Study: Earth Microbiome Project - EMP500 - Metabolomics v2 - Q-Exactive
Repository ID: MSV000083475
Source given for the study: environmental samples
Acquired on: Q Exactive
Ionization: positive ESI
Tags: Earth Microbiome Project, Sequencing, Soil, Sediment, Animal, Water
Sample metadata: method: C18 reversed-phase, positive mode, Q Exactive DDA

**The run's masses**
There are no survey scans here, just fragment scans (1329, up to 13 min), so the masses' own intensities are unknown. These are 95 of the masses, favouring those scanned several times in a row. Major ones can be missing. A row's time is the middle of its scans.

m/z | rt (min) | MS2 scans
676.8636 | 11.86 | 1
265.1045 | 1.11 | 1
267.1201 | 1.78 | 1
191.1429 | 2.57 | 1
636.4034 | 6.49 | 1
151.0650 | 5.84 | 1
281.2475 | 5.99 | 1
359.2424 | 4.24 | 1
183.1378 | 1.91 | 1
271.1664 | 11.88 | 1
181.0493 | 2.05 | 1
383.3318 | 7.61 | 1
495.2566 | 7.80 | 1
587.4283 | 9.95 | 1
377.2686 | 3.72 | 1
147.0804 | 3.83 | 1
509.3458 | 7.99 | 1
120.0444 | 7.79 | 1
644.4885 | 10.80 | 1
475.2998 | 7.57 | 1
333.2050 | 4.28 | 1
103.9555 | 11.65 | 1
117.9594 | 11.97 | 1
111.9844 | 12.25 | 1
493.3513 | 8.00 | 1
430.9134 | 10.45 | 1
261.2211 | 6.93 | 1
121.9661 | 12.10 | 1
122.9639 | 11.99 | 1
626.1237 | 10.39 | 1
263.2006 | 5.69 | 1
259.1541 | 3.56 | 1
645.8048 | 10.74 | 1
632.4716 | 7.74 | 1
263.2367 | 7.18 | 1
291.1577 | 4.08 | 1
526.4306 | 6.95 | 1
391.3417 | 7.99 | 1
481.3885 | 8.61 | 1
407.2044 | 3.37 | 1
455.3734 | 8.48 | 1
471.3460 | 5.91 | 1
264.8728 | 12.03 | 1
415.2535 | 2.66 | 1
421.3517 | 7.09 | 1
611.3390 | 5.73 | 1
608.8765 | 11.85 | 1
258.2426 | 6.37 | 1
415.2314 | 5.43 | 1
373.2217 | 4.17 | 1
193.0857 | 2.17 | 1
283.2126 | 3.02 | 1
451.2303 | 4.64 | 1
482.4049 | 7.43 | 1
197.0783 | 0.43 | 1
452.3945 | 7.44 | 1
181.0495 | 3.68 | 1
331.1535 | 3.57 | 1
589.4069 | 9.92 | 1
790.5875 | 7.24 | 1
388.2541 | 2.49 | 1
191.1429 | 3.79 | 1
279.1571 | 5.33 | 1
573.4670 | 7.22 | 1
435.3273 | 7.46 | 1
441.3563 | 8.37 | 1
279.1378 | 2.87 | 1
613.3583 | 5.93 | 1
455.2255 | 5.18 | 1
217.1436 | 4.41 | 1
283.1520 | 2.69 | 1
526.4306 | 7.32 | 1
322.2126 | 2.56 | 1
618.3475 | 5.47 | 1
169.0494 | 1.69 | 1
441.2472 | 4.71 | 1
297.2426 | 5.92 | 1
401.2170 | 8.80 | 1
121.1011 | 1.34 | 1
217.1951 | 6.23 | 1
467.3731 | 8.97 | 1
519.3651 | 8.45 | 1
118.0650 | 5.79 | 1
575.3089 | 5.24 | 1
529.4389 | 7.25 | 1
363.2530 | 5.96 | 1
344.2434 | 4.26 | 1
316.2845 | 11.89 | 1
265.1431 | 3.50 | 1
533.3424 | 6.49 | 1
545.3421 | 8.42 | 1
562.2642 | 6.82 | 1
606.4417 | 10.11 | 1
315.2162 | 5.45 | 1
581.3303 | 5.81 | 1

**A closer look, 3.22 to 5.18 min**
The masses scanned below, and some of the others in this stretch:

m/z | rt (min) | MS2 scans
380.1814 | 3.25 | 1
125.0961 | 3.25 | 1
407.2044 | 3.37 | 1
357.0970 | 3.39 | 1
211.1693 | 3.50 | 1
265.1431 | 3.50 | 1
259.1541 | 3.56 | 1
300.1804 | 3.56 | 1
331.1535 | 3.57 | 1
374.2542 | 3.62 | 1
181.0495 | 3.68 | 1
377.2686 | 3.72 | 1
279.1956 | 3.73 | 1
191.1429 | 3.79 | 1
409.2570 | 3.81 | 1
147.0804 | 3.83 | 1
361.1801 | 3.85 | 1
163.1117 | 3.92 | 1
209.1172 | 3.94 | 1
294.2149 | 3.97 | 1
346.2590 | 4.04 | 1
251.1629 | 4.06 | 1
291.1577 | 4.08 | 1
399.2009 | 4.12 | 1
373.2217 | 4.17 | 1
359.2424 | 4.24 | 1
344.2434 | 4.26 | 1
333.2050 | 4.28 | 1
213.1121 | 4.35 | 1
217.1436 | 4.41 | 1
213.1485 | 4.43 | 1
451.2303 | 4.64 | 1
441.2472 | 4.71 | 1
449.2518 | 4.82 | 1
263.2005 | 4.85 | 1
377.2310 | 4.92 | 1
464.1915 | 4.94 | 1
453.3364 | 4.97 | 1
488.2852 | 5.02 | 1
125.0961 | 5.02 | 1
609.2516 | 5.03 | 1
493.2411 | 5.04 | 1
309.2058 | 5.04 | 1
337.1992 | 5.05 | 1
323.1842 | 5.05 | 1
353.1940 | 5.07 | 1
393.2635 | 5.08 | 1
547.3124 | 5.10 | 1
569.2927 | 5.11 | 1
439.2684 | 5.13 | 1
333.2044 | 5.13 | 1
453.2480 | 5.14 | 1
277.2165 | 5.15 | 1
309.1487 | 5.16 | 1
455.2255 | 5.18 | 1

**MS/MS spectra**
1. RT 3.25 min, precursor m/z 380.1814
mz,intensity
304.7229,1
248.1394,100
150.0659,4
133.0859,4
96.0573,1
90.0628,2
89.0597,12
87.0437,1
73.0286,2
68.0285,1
Ion C18H26N3O6+, likely [M+H]+ of C18H25N3O6; structure open. Confidence 0.92.
Structure candidates for C18H25N3O6 [M+H]+, most likely first: CCCCCC(=O)Cc1cnc2ccn(C3OC(CO)C(O)C3O)c(=O)n12 44%; none of these 56%
Fragment ions: 89.0597 C4H9O2+; 133.0859 C6H13O3+; 150.0659 C7H8N3O+; 248.1394 C13H18N3O2+ (C5H8O4 lost)

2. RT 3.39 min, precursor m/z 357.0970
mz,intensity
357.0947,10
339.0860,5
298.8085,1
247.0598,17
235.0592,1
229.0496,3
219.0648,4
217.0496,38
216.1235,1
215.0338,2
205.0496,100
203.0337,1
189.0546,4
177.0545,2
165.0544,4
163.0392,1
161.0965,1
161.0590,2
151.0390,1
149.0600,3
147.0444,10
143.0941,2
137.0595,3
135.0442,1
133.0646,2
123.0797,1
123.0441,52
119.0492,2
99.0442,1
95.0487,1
Ion C19H17O7+, likely [M+H]+ of C19H16O7; structure open. Confidence 0.98. Class: Flavonoids.
Fragment ions: 123.0441 C7H7O2+; 147.0444 C9H7O2+; 189.0546 C11H9O3+ (C8H8O4 lost); 205.0496 C11H9O4+ (C8H8O3 lost); 217.0496 C12H9O4+ (C7H8O3 lost); 219.0648 C12H11O4+ (C7H6O3 lost); 247.0598 C13H11O5+ (C6H6O2 lost); 339.0860 C19H15O6+ (H2O lost); 357.0947 C19H17O7+ (precursor)

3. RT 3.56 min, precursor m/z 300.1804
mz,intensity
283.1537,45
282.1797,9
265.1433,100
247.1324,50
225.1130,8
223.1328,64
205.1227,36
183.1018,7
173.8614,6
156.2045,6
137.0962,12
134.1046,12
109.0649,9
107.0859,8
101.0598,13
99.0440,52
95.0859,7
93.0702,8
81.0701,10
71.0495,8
Ion C15H26NO5+, likely [M+NH4]+ of C15H22O5; structure open. Confidence 0.96.
Structure candidates for C15H22O5 [M+NH4]+, most likely first: 2,5,8,11,14-Pentadecanepentone, CC(=O)CCC(=O)CCC(=O)CCC(=O)CCC(C)=O 13%; none of these 87%
Fragment ions: 71.0495 C4H7O+; 81.0701 C6H9+; 93.0702 C7H9+; 95.0859 C7H11+; 99.0440 C5H7O2+; 101.0598 C5H9O2+ (C10H17NO3 lost); 107.0859 C8H11+ (C7H15NO5 lost); 109.0649 C7H9O+ (C8H17NO4 lost); 137.0962 C9H13O+ (C6H13NO4 lost); 183.1018 C10H15O3+ (C5H11NO2 lost); 205.1227 C13H17O2+; 223.1328 C13H19O3+ (C2H7NO2 lost); 225.1130 C12H17O4+ (C3H9NO lost); 247.1324 C15H19O3+ (2 H2O + NH3 lost); 265.1433 C15H21O4+ (H2O + NH3 lost); 283.1537 C15H23O5+ (NH3 lost)

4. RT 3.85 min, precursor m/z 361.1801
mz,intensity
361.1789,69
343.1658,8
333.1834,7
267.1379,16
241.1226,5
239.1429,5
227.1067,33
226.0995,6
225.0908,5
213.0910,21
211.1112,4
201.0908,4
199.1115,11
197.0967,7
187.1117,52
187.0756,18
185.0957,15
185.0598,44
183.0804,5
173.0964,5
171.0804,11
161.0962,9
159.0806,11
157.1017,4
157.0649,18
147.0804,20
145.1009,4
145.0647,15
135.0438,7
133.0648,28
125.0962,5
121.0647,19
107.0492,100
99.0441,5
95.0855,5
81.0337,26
Formula only (level 4): ion C24H25O3+; adduct uncertain.
Fragment ions: 81.0337 C5H5O+; 95.0855 C7H11+; 99.0441 C5H7O2+; 107.0492 C7H7O+; 121.0647 C8H9O+; 125.0962 C8H13O+; 133.0648 C9H9O+; 135.0438 C8H7O2+; 145.0647 C10H9O+; 145.1009 C11H13+; 147.0804 C10H11O+; 157.0649 C11H9O+; 157.1017 C12H13+; 159.0806 C11H11O+; 161.0962 C11H13O+; 171.0804 C12H11O+ (C12H14O2 lost); 173.0964 C12H13O+ (C12H12O2 lost); 183.0804 C13H11O+ (C11H14O2 lost); 185.0598 C12H9O2+ (C12H16O lost); 185.0957 C13H13O+ (C11H12O2 lost); 187.0756 C12H11O2+ (C12H14O lost); 187.1117 C13H15O+ (C11H10O2 lost); 197.0967 C14H13O+ (C10H12O2 lost); 199.1115 C14H15O+ (C10H10O2 lost); 201.0908 C13H13O2+ (C11H12O lost); 211.1112 C15H15O+ (C9H10O2 lost); 213.0910 C14H13O2+ (C10H12O lost); 225.0908 C15H13O2+ (C9H12O lost); 227.1067 C15H15O2+ (C9H10O lost); 239.1429 C17H19O+ (C7H6O2 lost); 241.1226 C16H17O2+ (C8H8O lost); 267.1379 C18H19O2+ (C6H6O lost); 361.1789 C24H25O3+ (precursor)

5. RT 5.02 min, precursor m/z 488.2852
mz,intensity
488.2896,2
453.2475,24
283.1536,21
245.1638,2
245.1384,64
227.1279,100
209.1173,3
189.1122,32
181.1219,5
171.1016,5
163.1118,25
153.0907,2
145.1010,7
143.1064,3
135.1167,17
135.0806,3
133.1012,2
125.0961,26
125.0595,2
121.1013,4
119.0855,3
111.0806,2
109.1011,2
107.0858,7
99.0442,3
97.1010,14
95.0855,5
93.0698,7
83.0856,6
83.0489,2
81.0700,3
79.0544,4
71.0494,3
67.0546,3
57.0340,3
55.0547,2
Tentative composition C24H42NO9+. Another ion of the same compound would help confirm this. Confidence 0.51.
Fragment ions: 79.0544 C6H7+; 83.0856 C6H11+; 93.0698 C7H9+; 95.0855 C7H11+; 97.1010 C7H13+; 107.0858 C8H11+; 125.0961 C8H13O+; 135.1167 C10H15+; 145.1010 C11H13+; 163.1118 C11H15O+; 171.1016 C9H15O3+; 181.1219 C11H17O2+; 189.1122 C9H17O4+; 227.1279 C12H19O4+; 245.1384 C12H21O5+; 283.1536 C15H23O5+; 453.2475 C24H37O8+ (H2O + NH3 lost); 488.2896 C24H42NO9+ (precursor)

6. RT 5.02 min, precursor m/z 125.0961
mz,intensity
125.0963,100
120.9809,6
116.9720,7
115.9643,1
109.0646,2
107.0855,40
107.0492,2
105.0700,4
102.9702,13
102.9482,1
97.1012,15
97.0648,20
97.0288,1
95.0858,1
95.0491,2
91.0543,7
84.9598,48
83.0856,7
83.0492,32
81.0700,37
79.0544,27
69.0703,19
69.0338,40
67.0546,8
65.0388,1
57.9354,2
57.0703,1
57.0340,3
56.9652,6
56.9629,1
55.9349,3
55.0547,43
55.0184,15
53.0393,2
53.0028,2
Ion C8H13O+, likely [M+H]+ of C8H12O; structure open. Confidence 0.76.
Fragment ions: 55.0184 C3H3O+ (C5H10 lost); 55.0547 C4H7+ (C4H6O lost); 57.0340 C3H5O+ (C5H8 lost); 67.0546 C5H7+ (C3H6O lost); 69.0338 C4H5O+ (C4H8 lost); 69.0703 C5H9+ (C3H4O lost); 79.0544 C6H7+ (C2H6O lost); 81.0700 C6H9+ (C2H4O lost); 83.0492 C5H7O+ (C3H6 lost); 83.0856 C6H11+ (C2H2O lost); 91.0543 C7H7+; 97.0648 C6H9O+ (C2H4 lost); 97.1012 C7H13+ (CO lost); 107.0855 C8H11+ (H2O lost); 109.0646 C7H9O+ (CH4 lost); 125.0963 C8H13O+ (precursor)

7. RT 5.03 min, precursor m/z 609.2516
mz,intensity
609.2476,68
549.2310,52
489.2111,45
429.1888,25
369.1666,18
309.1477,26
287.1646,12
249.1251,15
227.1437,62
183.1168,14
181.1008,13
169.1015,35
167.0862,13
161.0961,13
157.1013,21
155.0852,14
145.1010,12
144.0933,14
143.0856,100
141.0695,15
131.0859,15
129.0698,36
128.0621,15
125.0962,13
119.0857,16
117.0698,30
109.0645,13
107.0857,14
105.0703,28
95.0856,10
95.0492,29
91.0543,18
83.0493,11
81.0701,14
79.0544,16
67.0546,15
Losses from the precursor: C2H4O2 to 549.2310, C6H12O6 to 429.1888. Fragments with one fitting formula: 169.1015 C13H13+, 167.0862 C13H11+, 157.1013 C12H13+, 155.0852 C12H11+, 145.1010 C11H13+, 143.0856 C11H11+, 141.0695 C11H9+, 131.0859 C10H11+, 129.0698 C10H9+, 125.0962 C8H13O+, 119.0857 C9H11+, 117.0698 C9H9+, 109.0645 C7H9O+, 107.0857 C8H11+, 105.0703 C8H9+, 95.0856 C7H11+, 95.0492 C6H7O+, 91.0543 C7H7+, 83.0493 C5H7O+, 81.0701 C6H9+, 79.0544 C6H7+, 67.0546 C5H7+. Often a marker: 91.0543 (benzyl or tropylium); isomers are possible. Ranked ion formulas (unconfirmed): C28H42NaO13+, score 0.37.

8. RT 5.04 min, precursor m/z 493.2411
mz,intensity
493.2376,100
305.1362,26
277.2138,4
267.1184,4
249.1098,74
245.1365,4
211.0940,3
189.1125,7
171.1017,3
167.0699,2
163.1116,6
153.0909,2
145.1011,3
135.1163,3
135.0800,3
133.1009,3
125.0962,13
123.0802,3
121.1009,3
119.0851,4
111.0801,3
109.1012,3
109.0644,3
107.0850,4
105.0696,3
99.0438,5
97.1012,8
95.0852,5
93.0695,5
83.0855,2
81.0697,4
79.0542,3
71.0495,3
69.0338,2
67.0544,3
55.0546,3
Fragments with one fitting formula: 163.1116 C11H15O+, 125.0962 C8H13O+, 107.0850 C8H11+, 99.0438 C5H7O2+, 97.1012 C7H13+, 95.0852 C7H11+, 93.0695 C7H9+. Ranked ion formulas (unconfirmed): C24H38NaO9+, score 0.11.

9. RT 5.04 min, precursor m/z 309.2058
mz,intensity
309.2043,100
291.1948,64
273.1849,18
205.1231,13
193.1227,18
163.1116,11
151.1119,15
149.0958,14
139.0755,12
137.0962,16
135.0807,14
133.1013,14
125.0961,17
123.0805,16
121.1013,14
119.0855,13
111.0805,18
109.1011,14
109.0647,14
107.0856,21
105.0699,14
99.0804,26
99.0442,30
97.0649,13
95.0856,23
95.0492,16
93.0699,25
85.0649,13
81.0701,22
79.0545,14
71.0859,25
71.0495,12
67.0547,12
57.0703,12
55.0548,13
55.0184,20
A weak lead: FA 18:4;O2, C18H28O4, [M+H]+. Confidence 0.57.
Fragment ions: 55.0184 C3H3O+; 55.0548 C4H7+; 57.0703 C4H9+; 67.0547 C5H7+; 71.0495 C4H7O+; 71.0859 C5H11+; 79.0545 C6H7+; 81.0701 C6H9+; 85.0649 C5H9O+; 93.0699 C7H9+; 95.0492 C6H7O+; 95.0856 C7H11+; 97.0649 C6H9O+; 99.0442 C5H7O2+; 99.0804 C6H11O+; 105.0699 C8H9+; 107.0856 C8H11+; 109.0647 C7H9O+; 109.1011 C8H13+; 111.0805 C7H11O+ (C11H18O3 lost); 119.0855 C9H11+ (C9H18O4 lost); 123.0805 C8H11O+ (C10H18O3 lost); 125.0961 C8H13O+ (C10H16O3 lost); 133.1013 C10H13+ (C8H16O4 lost); 135.0807 C9H11O+ (C9H18O3 lost); 137.0962 C9H13O+ (C9H16O3 lost); 139.0755 C8H11O2+ (C10H18O2 lost); 149.0958 C10H13O+ (C8H16O3 lost); 151.1119 C10H15O+ (C8H14O3 lost); 163.1116 C11H15O+ (C7H14O3 lost); 193.1227 C12H17O2+ (C6H12O2 lost); 205.1231 C13H17O2+ (C5H12O2 lost); 273.1849 C18H25O2+ (2 H2O lost); 291.1948 C18H27O3+ (H2O lost); 309.2043 C18H29O4+ (precursor)

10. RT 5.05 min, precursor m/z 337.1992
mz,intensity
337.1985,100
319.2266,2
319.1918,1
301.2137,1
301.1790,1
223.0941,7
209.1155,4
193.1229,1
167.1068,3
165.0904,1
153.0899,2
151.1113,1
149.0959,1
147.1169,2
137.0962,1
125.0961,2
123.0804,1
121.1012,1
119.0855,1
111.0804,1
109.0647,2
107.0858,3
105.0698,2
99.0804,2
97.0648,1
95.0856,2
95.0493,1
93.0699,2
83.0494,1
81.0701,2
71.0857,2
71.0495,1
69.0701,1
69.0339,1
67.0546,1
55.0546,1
Losses from the precursor: 2 H2O to 301.1790. Fragments with one fitting formula: 167.1068 C10H15O2+, 149.0959 C10H13O+, 147.1169 C11H15+, 137.0962 C9H13O+, 125.0961 C8H13O+, 123.0804 C8H11O+, 119.0855 C9H11+, 111.0804 C7H11O+, 109.0647 C7H9O+, 107.0858 C8H11+, 105.0698 C8H9+, 99.0804 C6H11O+, 97.0648 C6H9O+, 95.0856 C7H11+, 95.0493 C6H7O+, 93.0699 C7H9+, 83.0494 C5H7O+, 81.0701 C6H9+, 71.0857 C5H11+, 71.0495 C4H7O+, 69.0701 C5H9+, 69.0339 C4H5O+, 67.0546 C5H7+, 55.0546 C4H7+.

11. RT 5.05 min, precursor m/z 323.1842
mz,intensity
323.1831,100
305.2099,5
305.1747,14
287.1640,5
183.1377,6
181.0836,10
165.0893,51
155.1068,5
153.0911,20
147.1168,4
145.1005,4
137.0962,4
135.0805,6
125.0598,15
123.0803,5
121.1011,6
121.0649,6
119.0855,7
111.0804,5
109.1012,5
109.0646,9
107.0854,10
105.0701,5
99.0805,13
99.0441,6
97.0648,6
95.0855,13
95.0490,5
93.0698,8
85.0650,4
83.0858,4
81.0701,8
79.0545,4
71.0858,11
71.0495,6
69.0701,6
Losses from the precursor: H2O to 305.1747. Fragments with one fitting formula: 155.1068 C9H15O2+, 147.1168 C11H15+, 145.1005 C11H13+, 137.0962 C9H13O+, 135.0805 C9H11O+, 125.0598 C7H9O2+, 123.0803 C8H11O+, 121.0649 C8H9O+, 119.0855 C9H11+, 111.0804 C7H11O+, 109.1012 C8H13+, 109.0646 C7H9O+, 107.0854 C8H11+, 105.0701 C8H9+, 99.0805 C6H11O+, 99.0441 C5H7O2+, 97.0648 C6H9O+, 95.0855 C7H11+, 95.0490 C6H7O+, 93.0698 C7H9+, 85.0650 C5H9O+, 83.0858 C6H11+, 81.0701 C6H9+, 79.0545 C6H7+, 71.0858 C5H11+, 71.0495 C4H7O+, 69.0701 C5H9+.

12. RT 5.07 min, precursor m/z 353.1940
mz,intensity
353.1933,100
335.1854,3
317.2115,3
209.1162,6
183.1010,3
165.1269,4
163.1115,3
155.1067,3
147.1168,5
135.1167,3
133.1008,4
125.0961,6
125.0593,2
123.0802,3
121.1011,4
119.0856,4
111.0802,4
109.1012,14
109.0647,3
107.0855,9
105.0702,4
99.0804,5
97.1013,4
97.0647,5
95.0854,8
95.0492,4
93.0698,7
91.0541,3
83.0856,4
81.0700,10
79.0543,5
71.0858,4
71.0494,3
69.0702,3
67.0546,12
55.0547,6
Tentative composition C17H30NaO6+. Another ion of the same compound would help confirm this. Confidence 0.74.
Fragment ions: 55.0547 C4H7+; 67.0546 C5H7+; 69.0702 C5H9+; 71.0494 C4H7O+; 71.0858 C5H11+; 79.0543 C6H7+; 81.0700 C6H9+; 83.0856 C6H11+; 91.0541 C7H7+; 93.0698 C7H9+; 95.0492 C6H7O+; 95.0854 C7H11+; 97.0647 C6H9O+; 97.1013 C7H13+; 99.0804 C6H11O+; 105.0702 C8H9+; 107.0855 C8H11+; 109.0647 C7H9O+; 109.1012 C8H13+; 111.0802 C7H11O+; 119.0856 C9H11+; 123.0802 C8H11O+; 125.0593 C7H9O2+; 125.0961 C8H13O+; 133.1008 C10H13+; 135.1167 C10H15+; 147.1168 C11H15+; 155.1067 C9H15O2+ (C8H15NaO4 lost); 163.1115 C11H15O+; 165.1269 C11H17O+ (C6H13NaO5 lost); 183.1010 C10H15O3+ (C7H15NaO3 lost); 209.1162 C12H17O3+; 353.1933 C17H30NaO6+ (precursor)

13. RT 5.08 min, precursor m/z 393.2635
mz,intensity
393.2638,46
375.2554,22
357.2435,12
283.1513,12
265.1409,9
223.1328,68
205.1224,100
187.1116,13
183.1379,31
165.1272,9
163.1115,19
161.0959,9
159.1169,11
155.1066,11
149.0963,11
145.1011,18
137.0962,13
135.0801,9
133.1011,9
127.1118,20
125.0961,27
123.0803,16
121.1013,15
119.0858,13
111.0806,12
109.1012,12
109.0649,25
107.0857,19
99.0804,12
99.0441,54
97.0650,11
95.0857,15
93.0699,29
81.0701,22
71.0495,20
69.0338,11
Ion formula C23H37O5+; adduct and structure open. This scan alone may not settle the call. Confidence 0.96.
Fragment ions: 69.0338 C4H5O+; 71.0495 C4H7O+; 81.0701 C6H9+; 93.0699 C7H9+; 95.0857 C7H11+; 97.0650 C6H9O+; 99.0441 C5H7O2+; 99.0804 C6H11O+; 107.0857 C8H11+; 109.0649 C7H9O+; 109.1012 C8H13+; 111.0806 C7H11O+; 119.0858 C9H11+; 123.0803 C8H11O+; 125.0961 C8H13O+; 127.1118 C8H15O+; 133.1011 C10H13+; 135.0801 C9H11O+; 137.0962 C9H13O+; 145.1011 C11H13+; 149.0963 C10H13O+; 155.1066 C9H15O2+; 159.1169 C12H15+; 161.0959 C11H13O+; 163.1115 C11H15O+; 165.1272 C11H17O+; 183.1379 C11H19O2+; 187.1116 C13H15O+; 205.1224 C13H17O2+ (C10H20O3 lost); 223.1328 C13H19O3+ (C10H18O2 lost); 357.2435 C23H33O3+ (2 H2O lost); 393.2638 C23H37O5+ (precursor)

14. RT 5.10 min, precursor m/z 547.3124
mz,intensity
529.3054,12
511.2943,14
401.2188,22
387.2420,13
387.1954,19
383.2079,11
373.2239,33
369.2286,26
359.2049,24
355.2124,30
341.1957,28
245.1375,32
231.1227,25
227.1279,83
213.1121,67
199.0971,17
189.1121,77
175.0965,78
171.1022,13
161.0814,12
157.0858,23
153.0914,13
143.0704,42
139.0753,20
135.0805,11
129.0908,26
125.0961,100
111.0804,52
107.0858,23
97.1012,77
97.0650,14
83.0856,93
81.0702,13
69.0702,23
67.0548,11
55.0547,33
Tentative composition C27H47O11+.
Fragment ions: 55.0547 C4H7+; 67.0548 C5H7+; 69.0702 C5H9+; 81.0702 C6H9+; 83.0856 C6H11+; 97.0650 C6H9O+; 97.1012 C7H13+; 107.0858 C8H11+; 111.0804 C7H11O+; 125.0961 C8H13O+; 129.0908 C7H13O2+; 135.0805 C9H11O+; 139.0753 C8H11O2+; 143.0704 C7H11O3+; 153.0914 C9H13O2+; 157.0858 C8H13O3+; 161.0814 C7H13O4+; 171.1022 C9H15O3+; 175.0965 C8H15O4+; 189.1121 C9H17O4+; 199.0971 C10H15O4+; 213.1121 C11H17O4+; 227.1279 C12H19O4+; 231.1227 C11H19O5+; 245.1375 C12H21O5+; 341.1957 C18H29O6+; 355.2124 C19H31O6+ (C8H16O5 lost); 359.2049 C18H31O7+ (C9H16O4 lost)

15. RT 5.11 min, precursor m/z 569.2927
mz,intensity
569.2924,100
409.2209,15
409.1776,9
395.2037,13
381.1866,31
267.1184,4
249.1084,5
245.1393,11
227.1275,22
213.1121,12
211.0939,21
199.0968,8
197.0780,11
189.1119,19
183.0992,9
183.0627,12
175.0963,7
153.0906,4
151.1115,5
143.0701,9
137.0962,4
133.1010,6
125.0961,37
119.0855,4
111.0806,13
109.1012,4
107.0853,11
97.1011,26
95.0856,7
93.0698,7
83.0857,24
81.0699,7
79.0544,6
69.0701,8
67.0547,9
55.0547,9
Tentative composition C27H46NaO11+. Confidence 0.64.
Fragment ions: 55.0547 C4H7+; 67.0547 C5H7+; 69.0701 C5H9+; 79.0544 C6H7+; 81.0699 C6H9+; 83.0857 C6H11+; 93.0698 C7H9+; 95.0856 C7H11+; 97.1011 C7H13+; 107.0853 C8H11+; 109.1012 C8H13+; 111.0806 C7H11O+; 119.0855 C9H11+; 125.0961 C8H13O+; 133.1010 C10H13+; 137.0962 C9H13O+; 143.0701 C7H11O3+; 151.1115 C10H15O+; 153.0906 C9H13O2+; 175.0963 C8H15O4+; 183.0627 C7H12NaO4+; 183.0992 C8H16NaO3+; 189.1119 C9H17O4+; 197.0780 C8H14NaO4+; 199.0968 C10H15O4+; 211.0939 C9H16NaO4+; 213.1121 C11H17O4+; 227.1275 C12H19O4+; 395.2037 C19H32NaO7+ (C8H14O4 lost); 569.2924 C27H46NaO11+ (precursor)

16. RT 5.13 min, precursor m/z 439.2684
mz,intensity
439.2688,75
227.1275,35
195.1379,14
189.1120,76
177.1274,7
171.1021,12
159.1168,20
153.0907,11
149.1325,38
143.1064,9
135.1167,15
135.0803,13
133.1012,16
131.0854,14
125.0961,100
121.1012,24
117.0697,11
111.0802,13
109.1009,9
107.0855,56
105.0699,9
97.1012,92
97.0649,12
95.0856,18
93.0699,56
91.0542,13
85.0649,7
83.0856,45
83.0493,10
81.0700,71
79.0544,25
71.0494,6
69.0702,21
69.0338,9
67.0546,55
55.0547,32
Tentative composition C24H39O7+. Confidence 0.74.
Fragment ions: 55.0547 C4H7+; 67.0546 C5H7+; 69.0338 C4H5O+; 69.0702 C5H9+; 71.0494 C4H7O+; 79.0544 C6H7+; 81.0700 C6H9+; 83.0493 C5H7O+; 83.0856 C6H11+; 85.0649 C5H9O+; 91.0542 C7H7+; 93.0699 C7H9+; 95.0856 C7H11+; 97.0649 C6H9O+; 97.1012 C7H13+; 105.0699 C8H9+; 107.0855 C8H11+; 109.1009 C8H13+; 111.0802 C7H11O+; 117.0697 C9H9+; 125.0961 C8H13O+; 131.0854 C10H11+; 133.1012 C10H13+; 135.0803 C9H11O+; 135.1167 C10H15+; 143.1064 C8H15O2+; 149.1325 C11H17+; 153.0907 C9H13O2+; 159.1168 C12H15+; 171.1021 C9H15O3+; 177.1274 C12H17O+; 189.1120 C9H17O4+; 195.1379 C12H19O2+; 227.1275 C12H19O4+; 439.2688 C24H39O7+ (precursor)

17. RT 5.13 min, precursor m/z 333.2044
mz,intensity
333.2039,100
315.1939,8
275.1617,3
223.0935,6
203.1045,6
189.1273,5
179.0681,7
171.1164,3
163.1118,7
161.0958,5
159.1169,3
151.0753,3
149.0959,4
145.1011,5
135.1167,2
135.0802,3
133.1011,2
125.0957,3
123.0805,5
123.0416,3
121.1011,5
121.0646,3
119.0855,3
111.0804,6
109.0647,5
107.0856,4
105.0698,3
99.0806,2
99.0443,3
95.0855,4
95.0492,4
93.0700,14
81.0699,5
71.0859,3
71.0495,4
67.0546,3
Losses from the precursor: H2O to 315.1939. Fragments with one fitting formula: 171.1164 C13H15+, 163.1118 C11H15O+, 159.1169 C12H15+, 149.0959 C10H13O+, 145.1011 C11H13+, 135.1167 C10H15+, 135.0802 C9H11O+, 133.1011 C10H13+, 125.0957 C8H13O+, 123.0805 C8H11O+, 121.0646 C8H9O+, 119.0855 C9H11+, 111.0804 C7H11O+, 109.0647 C7H9O+, 107.0856 C8H11+, 105.0698 C8H9+, 99.0806 C6H11O+, 99.0443 C5H7O2+, 95.0855 C7H11+, 95.0492 C6H7O+, 93.0700 C7H9+, 81.0699 C6H9+, 71.0859 C5H11+, 71.0495 C4H7O+, 67.0546 C5H7+. Ranked ion formulas (unconfirmed): C18H30NaO4+, score 0.18.

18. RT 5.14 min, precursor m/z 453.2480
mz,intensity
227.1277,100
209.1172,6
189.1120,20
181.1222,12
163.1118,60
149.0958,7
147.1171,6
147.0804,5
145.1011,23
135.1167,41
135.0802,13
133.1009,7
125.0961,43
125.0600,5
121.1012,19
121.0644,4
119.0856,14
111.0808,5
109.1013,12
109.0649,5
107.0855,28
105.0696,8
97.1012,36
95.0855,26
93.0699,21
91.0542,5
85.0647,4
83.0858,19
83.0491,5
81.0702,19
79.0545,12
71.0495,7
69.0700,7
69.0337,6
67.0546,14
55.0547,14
The ion at 227.1277 would be the monomer if this is a proton-bound dimer. Ranked ion formulas (unconfirmed): C24H37O8+, score 0.85. Assuming C24H37O8+: fragments: 227.1277 C12H19O4+, 209.1172 C12H17O3+, 189.1120 C9H17O4+, 181.1222 C11H17O2+, 163.1118 C11H15O+, 149.0958 C10H13O+, 147.1171 C11H15+, 147.0804 C10H11O+, 145.1011 C11H13+, 135.1167 C10H15+, 135.0802 C9H11O+, 133.1009 C10H13+, 125.0961 C8H13O+, 125.0600 C7H9O2+, 121.0644 C8H9O+, 119.0856 C9H11+, 111.0808 C7H11O+, 109.1013 C8H13+, 109.0649 C7H9O+, 107.0855 C8H11+, 105.0696 C8H9+, 97.1012 C7H13+, 95.0855 C7H11+, 93.0699 C7H9+, 91.0542 C7H7+, 85.0647 C5H9O+, 83.0858 C6H11+, 83.0491 C5H7O+, 81.0702 C6H9+, 79.0545 C6H7+, 71.0495 C4H7O+, 69.0700 C5H9+, 69.0337 C4H5O+, 67.0546 C5H7+, 55.0547 C4H7+. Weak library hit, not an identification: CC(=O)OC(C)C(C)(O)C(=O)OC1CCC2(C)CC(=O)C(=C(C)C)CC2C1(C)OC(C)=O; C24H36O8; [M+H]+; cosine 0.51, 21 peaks.

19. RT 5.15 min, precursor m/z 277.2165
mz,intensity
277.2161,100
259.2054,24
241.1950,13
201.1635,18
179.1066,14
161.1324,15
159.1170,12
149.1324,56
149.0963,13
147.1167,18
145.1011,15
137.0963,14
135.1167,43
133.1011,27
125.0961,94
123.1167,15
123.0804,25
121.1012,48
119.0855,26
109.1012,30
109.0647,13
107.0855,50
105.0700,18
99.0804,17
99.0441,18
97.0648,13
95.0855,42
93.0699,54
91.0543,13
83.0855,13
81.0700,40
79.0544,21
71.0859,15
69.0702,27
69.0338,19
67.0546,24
Ion formula C18H29O2+; adduct and structure open. This scan alone may not settle the call. Confidence 0.98.
Fragment ions: 67.0546 C5H7+; 69.0338 C4H5O+; 69.0702 C5H9+; 71.0859 C5H11+; 79.0544 C6H7+ (C12H22O2 lost); 81.0700 C6H9+ (C12H20O2 lost); 83.0855 C6H11+ (C12H18O2 lost); 91.0543 C7H7+ (C11H22O2 lost); 93.0699 C7H9+ (C11H20O2 lost); 95.0855 C7H11+ (C11H18O2 lost); 97.0648 C6H9O+ (C12H20O lost); 99.0441 C5H7O2+ (C13H22 lost); 99.0804 C6H11O+ (C12H18O lost); 105.0700 C8H9+ (C10H20O2 lost); 107.0855 C8H11+ (C10H18O2 lost); 109.0647 C7H9O+ (C11H20O lost); 109.1012 C8H13+ (C10H16O2 lost); 119.0855 C9H11+ (C9H18O2 lost); 123.0804 C8H11O+ (C10H18O lost); 123.1167 C9H15+ (C9H14O2 lost); 125.0961 C8H13O+ (C10H16O lost); 133.1011 C10H13+ (C8H16O2 lost); 135.1167 C10H15+ (C8H14O2 lost); 137.0963 C9H13O+ (C9H16O lost); 145.1011 C11H13+ (C7H16O2 lost); 147.1167 C11H15+ (C7H14O2 lost); 149.0963 C10H13O+ (C8H16O lost); 149.1324 C11H17+ (C7H12O2 lost); 159.1170 C12H15+ (C6H14O2 lost); 161.1324 C12H17+ (C6H12O2 lost); 179.1066 C11H15O2+ (C7H14 lost); 201.1635 C15H21+ (C3H8O2 lost); 241.1950 C18H25+ (2 H2O lost); 259.2054 C18H27O+ (H2O lost); 277.2161 C18H29O2+ (precursor)

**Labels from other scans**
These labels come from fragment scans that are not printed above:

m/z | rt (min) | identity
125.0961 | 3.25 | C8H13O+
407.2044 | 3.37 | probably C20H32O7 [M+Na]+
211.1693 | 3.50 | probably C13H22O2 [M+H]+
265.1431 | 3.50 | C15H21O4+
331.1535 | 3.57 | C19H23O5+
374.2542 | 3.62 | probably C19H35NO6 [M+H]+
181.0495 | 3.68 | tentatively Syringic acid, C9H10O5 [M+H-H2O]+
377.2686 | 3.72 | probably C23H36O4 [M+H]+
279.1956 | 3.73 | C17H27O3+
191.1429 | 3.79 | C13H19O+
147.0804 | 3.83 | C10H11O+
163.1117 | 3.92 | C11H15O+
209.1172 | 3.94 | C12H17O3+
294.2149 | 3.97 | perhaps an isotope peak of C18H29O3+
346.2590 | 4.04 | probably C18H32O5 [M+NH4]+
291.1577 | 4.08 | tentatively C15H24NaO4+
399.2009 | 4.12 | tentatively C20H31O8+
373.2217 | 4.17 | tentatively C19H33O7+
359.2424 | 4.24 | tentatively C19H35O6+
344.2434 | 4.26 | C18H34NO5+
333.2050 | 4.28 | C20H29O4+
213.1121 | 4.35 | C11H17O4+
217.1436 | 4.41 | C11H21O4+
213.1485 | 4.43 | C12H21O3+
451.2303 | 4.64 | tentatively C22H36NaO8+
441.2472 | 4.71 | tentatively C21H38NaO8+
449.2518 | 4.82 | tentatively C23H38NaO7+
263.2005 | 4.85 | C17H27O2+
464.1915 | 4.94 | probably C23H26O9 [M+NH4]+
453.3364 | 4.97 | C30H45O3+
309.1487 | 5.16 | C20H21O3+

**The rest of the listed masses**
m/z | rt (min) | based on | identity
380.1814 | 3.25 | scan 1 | probably C18H25N3O6 [M+H]+
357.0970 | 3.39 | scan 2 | probably C19H16O7 [M+H]+
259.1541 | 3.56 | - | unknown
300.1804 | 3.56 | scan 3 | probably C15H22O5 [M+NH4]+
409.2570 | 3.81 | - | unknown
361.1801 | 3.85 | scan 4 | C24H25O3+
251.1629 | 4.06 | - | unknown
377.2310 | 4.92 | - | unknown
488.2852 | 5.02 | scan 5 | tentatively C24H42NO9+
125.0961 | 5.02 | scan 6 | probably C8H12O [M+H]+
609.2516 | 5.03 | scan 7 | unknown
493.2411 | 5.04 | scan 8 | unknown
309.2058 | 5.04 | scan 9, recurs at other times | tentatively FA 18:4;O2, C18H28O4 [M+H]+ (perhaps background, or a peak's tail)
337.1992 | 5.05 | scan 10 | unknown
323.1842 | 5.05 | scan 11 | unknown
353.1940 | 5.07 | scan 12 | tentatively C17H30NaO6+
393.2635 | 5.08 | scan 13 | probably C23H37O5+
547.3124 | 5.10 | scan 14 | tentatively C27H47O11+
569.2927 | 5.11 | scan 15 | tentatively C27H46NaO11+
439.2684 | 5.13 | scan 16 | tentatively C24H39O7+
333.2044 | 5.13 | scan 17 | unknown
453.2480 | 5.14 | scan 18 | unknown
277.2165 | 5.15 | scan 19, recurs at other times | probably C18H29O2+ (perhaps background, or a peak's tail)
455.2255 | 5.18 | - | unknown